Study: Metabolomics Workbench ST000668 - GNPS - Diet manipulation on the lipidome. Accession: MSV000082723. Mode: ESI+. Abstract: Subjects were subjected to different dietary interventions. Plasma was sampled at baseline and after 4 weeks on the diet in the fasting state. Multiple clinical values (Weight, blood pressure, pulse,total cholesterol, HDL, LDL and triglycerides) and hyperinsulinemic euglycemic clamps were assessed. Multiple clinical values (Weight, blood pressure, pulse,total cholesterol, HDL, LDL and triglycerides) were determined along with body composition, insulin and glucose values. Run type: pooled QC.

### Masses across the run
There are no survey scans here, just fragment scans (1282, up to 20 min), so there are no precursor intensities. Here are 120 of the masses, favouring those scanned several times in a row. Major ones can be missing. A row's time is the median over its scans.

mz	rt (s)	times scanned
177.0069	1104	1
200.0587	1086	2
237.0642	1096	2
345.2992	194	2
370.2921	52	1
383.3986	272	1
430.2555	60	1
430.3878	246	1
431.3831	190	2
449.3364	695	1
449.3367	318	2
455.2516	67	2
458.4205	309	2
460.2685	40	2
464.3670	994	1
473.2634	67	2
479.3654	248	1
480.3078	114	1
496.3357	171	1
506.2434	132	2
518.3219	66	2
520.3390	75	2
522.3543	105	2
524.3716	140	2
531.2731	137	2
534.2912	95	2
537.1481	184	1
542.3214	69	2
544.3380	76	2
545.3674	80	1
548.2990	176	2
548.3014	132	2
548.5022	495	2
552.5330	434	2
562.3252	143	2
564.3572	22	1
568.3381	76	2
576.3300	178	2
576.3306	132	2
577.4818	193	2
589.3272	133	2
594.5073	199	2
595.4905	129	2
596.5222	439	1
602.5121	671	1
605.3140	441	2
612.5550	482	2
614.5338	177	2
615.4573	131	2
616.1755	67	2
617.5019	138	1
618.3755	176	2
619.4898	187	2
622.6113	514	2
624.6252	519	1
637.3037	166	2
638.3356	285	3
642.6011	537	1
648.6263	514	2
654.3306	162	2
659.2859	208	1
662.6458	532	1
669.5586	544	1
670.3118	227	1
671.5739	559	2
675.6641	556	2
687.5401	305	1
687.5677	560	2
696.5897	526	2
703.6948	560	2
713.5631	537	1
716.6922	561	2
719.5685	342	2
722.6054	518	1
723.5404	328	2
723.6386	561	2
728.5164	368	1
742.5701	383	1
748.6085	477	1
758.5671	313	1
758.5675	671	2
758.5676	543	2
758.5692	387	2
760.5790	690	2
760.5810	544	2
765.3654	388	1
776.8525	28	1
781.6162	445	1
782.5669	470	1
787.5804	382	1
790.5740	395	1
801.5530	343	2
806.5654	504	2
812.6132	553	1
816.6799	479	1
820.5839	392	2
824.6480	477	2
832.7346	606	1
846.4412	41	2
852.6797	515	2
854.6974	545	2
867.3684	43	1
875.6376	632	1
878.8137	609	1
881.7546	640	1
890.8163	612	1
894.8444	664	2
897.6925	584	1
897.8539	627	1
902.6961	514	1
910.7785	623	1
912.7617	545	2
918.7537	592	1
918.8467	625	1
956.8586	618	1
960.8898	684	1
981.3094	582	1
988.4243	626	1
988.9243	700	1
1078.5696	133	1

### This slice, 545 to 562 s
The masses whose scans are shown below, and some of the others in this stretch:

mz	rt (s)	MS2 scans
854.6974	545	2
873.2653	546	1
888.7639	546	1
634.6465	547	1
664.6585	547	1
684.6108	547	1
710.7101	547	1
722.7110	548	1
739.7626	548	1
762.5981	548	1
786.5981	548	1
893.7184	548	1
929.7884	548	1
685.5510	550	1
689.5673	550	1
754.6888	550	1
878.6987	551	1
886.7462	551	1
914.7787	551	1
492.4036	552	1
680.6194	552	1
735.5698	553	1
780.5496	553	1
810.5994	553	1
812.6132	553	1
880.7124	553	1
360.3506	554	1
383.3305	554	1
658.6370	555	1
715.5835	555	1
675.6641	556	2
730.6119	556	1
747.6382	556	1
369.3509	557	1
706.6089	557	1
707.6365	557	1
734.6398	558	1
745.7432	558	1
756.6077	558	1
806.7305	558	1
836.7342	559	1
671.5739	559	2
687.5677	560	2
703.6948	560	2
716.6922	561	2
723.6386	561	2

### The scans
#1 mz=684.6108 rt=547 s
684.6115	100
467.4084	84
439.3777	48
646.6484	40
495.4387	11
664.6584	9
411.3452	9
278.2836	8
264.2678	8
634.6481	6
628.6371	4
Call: Lipid: TG 38:0 (C41H78O6, [M+NH4]+).
Peak assignments: m/z 264.2678 C18H34N+; m/z 278.2836 C19H36N+; m/z 411.3452 C25H47O4+; m/z 439.3777 C27H51O4+; m/z 467.4084 C29H55O4+; m/z 495.4387 C31H59O4+ loss of C10H23NO2; m/z 684.6115 precursor

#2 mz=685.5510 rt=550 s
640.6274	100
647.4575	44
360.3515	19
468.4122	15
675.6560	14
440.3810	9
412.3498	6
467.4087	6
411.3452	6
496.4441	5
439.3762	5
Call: Ion formula probably C45H74NaO3+. A better scan would help confirm this. Much of the strong signal is not assigned to this ion.

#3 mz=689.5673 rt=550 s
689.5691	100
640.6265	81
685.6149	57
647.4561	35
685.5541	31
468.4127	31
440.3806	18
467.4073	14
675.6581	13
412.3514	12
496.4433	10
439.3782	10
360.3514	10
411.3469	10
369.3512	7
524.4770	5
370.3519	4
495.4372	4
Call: Comes out with scan 1, and the two masses fit one molecule, C41H78O6, as [M+NH4]+ there and [M+Na]+ here. That would make the ion C41H78NaO6+.

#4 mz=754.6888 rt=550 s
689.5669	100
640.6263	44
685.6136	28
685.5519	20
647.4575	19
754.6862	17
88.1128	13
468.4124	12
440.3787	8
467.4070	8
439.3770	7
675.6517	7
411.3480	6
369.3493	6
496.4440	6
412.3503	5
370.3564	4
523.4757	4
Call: Ion formula probably C46H92NO6+. A better scan would help confirm this. Much of the strong signal is not assigned to this ion.

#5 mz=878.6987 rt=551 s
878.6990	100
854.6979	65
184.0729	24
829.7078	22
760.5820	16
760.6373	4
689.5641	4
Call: Ion formula probably C52H97NO7P+.

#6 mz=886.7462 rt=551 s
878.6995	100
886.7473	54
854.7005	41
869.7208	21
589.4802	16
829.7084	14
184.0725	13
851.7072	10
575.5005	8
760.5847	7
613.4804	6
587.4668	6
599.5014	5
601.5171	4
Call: Composition C55H100NO7+; not identified further. A better scan would help confirm this.
Peak assignments: m/z 575.5005 C37H67O4+; m/z 587.4668 C37H63O5+; m/z 589.4802 C37H65O5+; m/z 599.5014 C39H67O4+; m/z 601.5171 C39H69O4+; m/z 613.4804 C39H65O5+; m/z 829.7084 C52H95NO6+•; m/z 851.7072 C55H95O6+ loss of H2O + NH3; m/z 854.7005 C54H94O7+•; m/z 869.7208 C55H97O7+ loss of NH3; m/z 886.7473 precursor

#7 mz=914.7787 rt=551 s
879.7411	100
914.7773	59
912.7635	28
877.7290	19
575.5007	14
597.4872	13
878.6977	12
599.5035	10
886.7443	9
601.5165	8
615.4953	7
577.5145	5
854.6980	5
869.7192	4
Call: Ion formula probably C57H104NO7+.
Peak assignments: m/z 575.5007 C37H67O4+; m/z 577.5145 C37H69O4+; m/z 597.4872 C39H65O4+; m/z 599.5035 C39H67O4+; m/z 601.5165 C39H69O4+; m/z 615.4953 C39H67O5+; m/z 869.7192 C55H97O7+ loss of C2H7N; m/z 879.7411 C57H99O6+ loss of H2O + NH3; m/z 886.7443 C55H100NO7+ loss of C2H4; m/z 914.7773 precursor

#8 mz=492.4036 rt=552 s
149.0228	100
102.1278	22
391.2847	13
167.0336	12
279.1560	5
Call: Ion formula probably C30H54NO4+. A better scan would help confirm this.
Peak assignments: m/z 102.1278 C6H16N+; m/z 149.0228 C8H5O3+; m/z 167.0336 C8H7O4+; m/z 391.2847 C24H39O4+ loss of C6H15N

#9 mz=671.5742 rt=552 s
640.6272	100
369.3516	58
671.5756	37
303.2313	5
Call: Composition C47H75O2+; not identified further. Much of the strong signal is not assigned to this ion.

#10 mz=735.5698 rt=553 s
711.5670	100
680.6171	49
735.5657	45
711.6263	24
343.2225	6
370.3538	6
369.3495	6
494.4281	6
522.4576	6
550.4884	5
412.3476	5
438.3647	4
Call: Ion formula probably C49H76NaO3+. Another ion of the same compound would help confirm this.

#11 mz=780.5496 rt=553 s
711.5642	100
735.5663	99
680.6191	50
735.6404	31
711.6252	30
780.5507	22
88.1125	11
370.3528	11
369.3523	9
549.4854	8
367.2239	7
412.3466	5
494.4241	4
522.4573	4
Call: Ion formula probably C42H80NNaO8P+. Another ion of the same compound would help confirm this.

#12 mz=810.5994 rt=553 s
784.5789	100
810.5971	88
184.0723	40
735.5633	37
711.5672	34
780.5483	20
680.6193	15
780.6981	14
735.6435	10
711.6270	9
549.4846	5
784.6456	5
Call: Likely formula C46H84NO8P ([M+H]+, ion C46H85NO8P+).
Peak assignments: m/z 184.0723 C5H15NO4P+; m/z 549.4846 C35H65O4+; m/z 680.6193 C42H82NO5+ loss of C4H3O3P; m/z 711.5672 C42H80O6P+ loss of C4H5NO2; m/z 780.5483 C44H79NO8P+ loss of C2H6; m/z 784.5789 C44H83NO8P+ loss of C2H2; m/z 810.5971 precursor

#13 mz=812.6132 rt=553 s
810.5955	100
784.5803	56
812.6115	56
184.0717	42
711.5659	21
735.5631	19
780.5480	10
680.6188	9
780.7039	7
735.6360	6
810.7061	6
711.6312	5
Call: Ion formula probably C46H87NO8P+.

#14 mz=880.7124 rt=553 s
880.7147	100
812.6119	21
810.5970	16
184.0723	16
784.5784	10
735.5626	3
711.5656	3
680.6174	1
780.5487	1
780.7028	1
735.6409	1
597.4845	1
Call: ether phosphatidylcholine; PC O-44:4; C52H98NO7P; [M+H]+. Sum composition; the individual chains are not resolved.
Peak assignments: m/z 184.0723 C5H15NO4P+; m/z 597.4845 C32H70O7P+; m/z 711.5656 C42H80O6P+ loss of C10H19NO; m/z 735.5626 C44H80O6P+ loss of C8H19NO; m/z 735.6409 C46H88O4P+ loss of C6H11NO3; m/z 880.7147 precursor

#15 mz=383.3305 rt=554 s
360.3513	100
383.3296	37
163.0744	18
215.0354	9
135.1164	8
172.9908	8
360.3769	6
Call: Composition C27H43O+; not identified further. A better scan would help confirm this. Much of the strong signal is not assigned to this ion.

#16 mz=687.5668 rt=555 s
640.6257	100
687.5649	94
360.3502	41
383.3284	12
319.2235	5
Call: Ion formula probably C45H76NaO3+. Much of the strong signal is not assigned to this ion.

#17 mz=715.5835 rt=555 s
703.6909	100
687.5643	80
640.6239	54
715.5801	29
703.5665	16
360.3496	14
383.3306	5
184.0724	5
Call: Composition C43H80NaO6+; not identified further. Another ion of the same compound would help confirm this. Much of the strong signal is not assigned to this ion.

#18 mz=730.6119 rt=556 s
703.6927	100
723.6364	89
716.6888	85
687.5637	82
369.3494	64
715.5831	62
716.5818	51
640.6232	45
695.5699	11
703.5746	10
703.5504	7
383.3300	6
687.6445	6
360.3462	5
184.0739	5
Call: Ion formula probably C49H80NO3+. Much of the strong signal is not assigned to this ion.

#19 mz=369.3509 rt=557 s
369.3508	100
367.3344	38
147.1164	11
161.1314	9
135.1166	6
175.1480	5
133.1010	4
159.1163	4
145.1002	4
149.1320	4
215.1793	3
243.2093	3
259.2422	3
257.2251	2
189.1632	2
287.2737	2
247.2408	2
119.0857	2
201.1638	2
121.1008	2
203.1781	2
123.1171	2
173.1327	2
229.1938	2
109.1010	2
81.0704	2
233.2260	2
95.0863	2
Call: Composition C27H45+; not identified further. Possibly formed in the source.
Peak assignments: m/z 81.0704 C6H9+; m/z 95.0863 C7H11+; m/z 109.1010 C8H13+; m/z 119.0857 C9H11+; m/z 121.1008 C9H13+; m/z 123.1171 C9H15+; m/z 133.1010 C10H13+; m/z 135.1166 C10H15+; m/z 145.1002 C11H13+; m/z 147.1164 C11H15+; m/z 149.1320 C11H17+; m/z 159.1163 C12H15+; m/z 161.1314 C12H17+; m/z 173.1327 C13H17+ loss of C14H28; m/z 175.1480 C13H19+ loss of C14H26; m/z 189.1632 C14H21+ loss of C13H24; m/z 201.1638 C15H21+ loss of C12H24; m/z 203.1781 C15H23+ loss of C12H22; m/z 215.1793 C16H23+ loss of C11H22; m/z 229.1938 C17H25+ loss of C10H20; m/z 233.2260 C17H29+ loss of C10H16; m/z 243.2093 C18H27+ loss of C9H18; m/z 247.2408 C18H31+ loss of C9H14; m/z 257.2251 C19H29+ loss of C8H16; m/z 259.2422 C19H31+ loss of C8H14; m/z 287.2737 C21H35+ loss of C6H10; m/z 369.3508 precursor

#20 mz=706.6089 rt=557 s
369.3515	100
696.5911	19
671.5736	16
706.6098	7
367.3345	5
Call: [M+NH4]+ of CE 20:4;O, C47H76O3.
Peak assignments: m/z 367.3345 C27H43+; m/z 369.3515 C27H45+; m/z 671.5736 C47H75O2+ loss of H2O + NH3; m/z 706.6098 precursor

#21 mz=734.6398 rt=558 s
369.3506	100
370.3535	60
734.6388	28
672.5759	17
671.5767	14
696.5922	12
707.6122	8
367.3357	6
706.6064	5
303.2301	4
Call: Likely formula C49H80O3 ([M+NH4]+, ion C49H84NO3+).
Candidates for C49H80O3 [M+NH4]+, with the chance of each: CCCCCc1oc(C=CCCCCCCCCC(=O)OC2CCC3(C)C(=CCC4C3CCC3(C)C(C(C)CCCC(C)C)CCC43)C2)c(C)c1C (0.22); CCCC=Cc1oc(CCCCCCCCCCC(=O)OC2CCC3(C)C(=CCC4C3CCC3(C)C(C(C)CCCC(C)C)CCC43)C2)c(C)c1C (0.20); something else (0.58)
Peak assignments: m/z 303.2301 C20H31O2+; m/z 367.3357 C27H43+; m/z 369.3506 C27H45+; m/z 671.5767 C47H75O2+; m/z 734.6388 precursor

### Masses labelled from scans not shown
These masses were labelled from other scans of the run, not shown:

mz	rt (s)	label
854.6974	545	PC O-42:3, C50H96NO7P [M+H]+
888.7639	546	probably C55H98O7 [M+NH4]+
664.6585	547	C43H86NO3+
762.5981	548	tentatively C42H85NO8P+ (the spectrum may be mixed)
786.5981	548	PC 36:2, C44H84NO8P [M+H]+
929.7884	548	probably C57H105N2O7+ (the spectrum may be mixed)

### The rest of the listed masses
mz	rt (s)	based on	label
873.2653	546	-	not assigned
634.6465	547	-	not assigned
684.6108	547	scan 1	TG 38:0, C41H78O6 [M+NH4]+
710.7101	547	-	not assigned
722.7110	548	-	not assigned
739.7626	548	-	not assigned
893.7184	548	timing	probably [M+Na]+ of the molecule that gives 888.7639 (C55H98O7)
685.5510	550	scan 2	tentatively C45H74NaO3+ (the spectrum may be mixed)
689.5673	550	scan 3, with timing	probably [M+Na]+ of the molecule that gives 684.6108 (TG 38:0)
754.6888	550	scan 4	tentatively C46H92NO6+ (the spectrum may be mixed)
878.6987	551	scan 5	tentatively C52H97NO7P+
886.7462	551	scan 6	probably C55H100NO7+
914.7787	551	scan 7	tentatively C57H104NO7+
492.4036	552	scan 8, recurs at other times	tentatively C30H54NO4+ (perhaps background, or a peak's tail)
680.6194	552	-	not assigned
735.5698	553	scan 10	tentatively C49H76NaO3+
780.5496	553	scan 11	tentatively C42H80NNaO8P+
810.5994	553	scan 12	probably C46H84NO8P [M+H]+
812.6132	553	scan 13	tentatively C46H87NO8P+
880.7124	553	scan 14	PC O-44:4, C52H98NO7P [M+H]+
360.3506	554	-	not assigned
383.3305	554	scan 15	probably C27H43O+ (the spectrum may be mixed)
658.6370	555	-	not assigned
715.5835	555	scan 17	probably C43H80NaO6+ (the spectrum may be mixed)
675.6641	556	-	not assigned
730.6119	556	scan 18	tentatively C49H80NO3+ (the spectrum may be mixed)
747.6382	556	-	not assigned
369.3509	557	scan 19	C27H45+
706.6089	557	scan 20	CE 20:4;O, C47H76O3 [M+NH4]+
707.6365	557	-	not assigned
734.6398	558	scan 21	probably C49H80O3 [M+NH4]+
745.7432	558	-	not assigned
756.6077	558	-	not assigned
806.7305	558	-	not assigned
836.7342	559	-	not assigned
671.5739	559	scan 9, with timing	probably [M+H-H2O]+ of the molecule that gives 706.6089 (CE 20:4;O)
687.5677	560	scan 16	tentatively C45H76NaO3+ (the spectrum may be mixed)
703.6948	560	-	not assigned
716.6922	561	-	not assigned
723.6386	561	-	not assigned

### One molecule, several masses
- At 546 s, 2 masses probably come from one molecule, C55H98O7: 888.7639 [M+NH4]+ and 893.7184 [M+Na]+.
- At 547 s, 2 masses probably come from one molecule, TG 38:0 (C41H78O6): 684.6108 [M+NH4]+ and 689.5673 [M+Na]+.
- At 557 s, 2 masses probably come from one molecule, CE 20:4;O (C47H76O3): 706.6089 [M+NH4]+ and 671.5739 [M+H-H2O]+.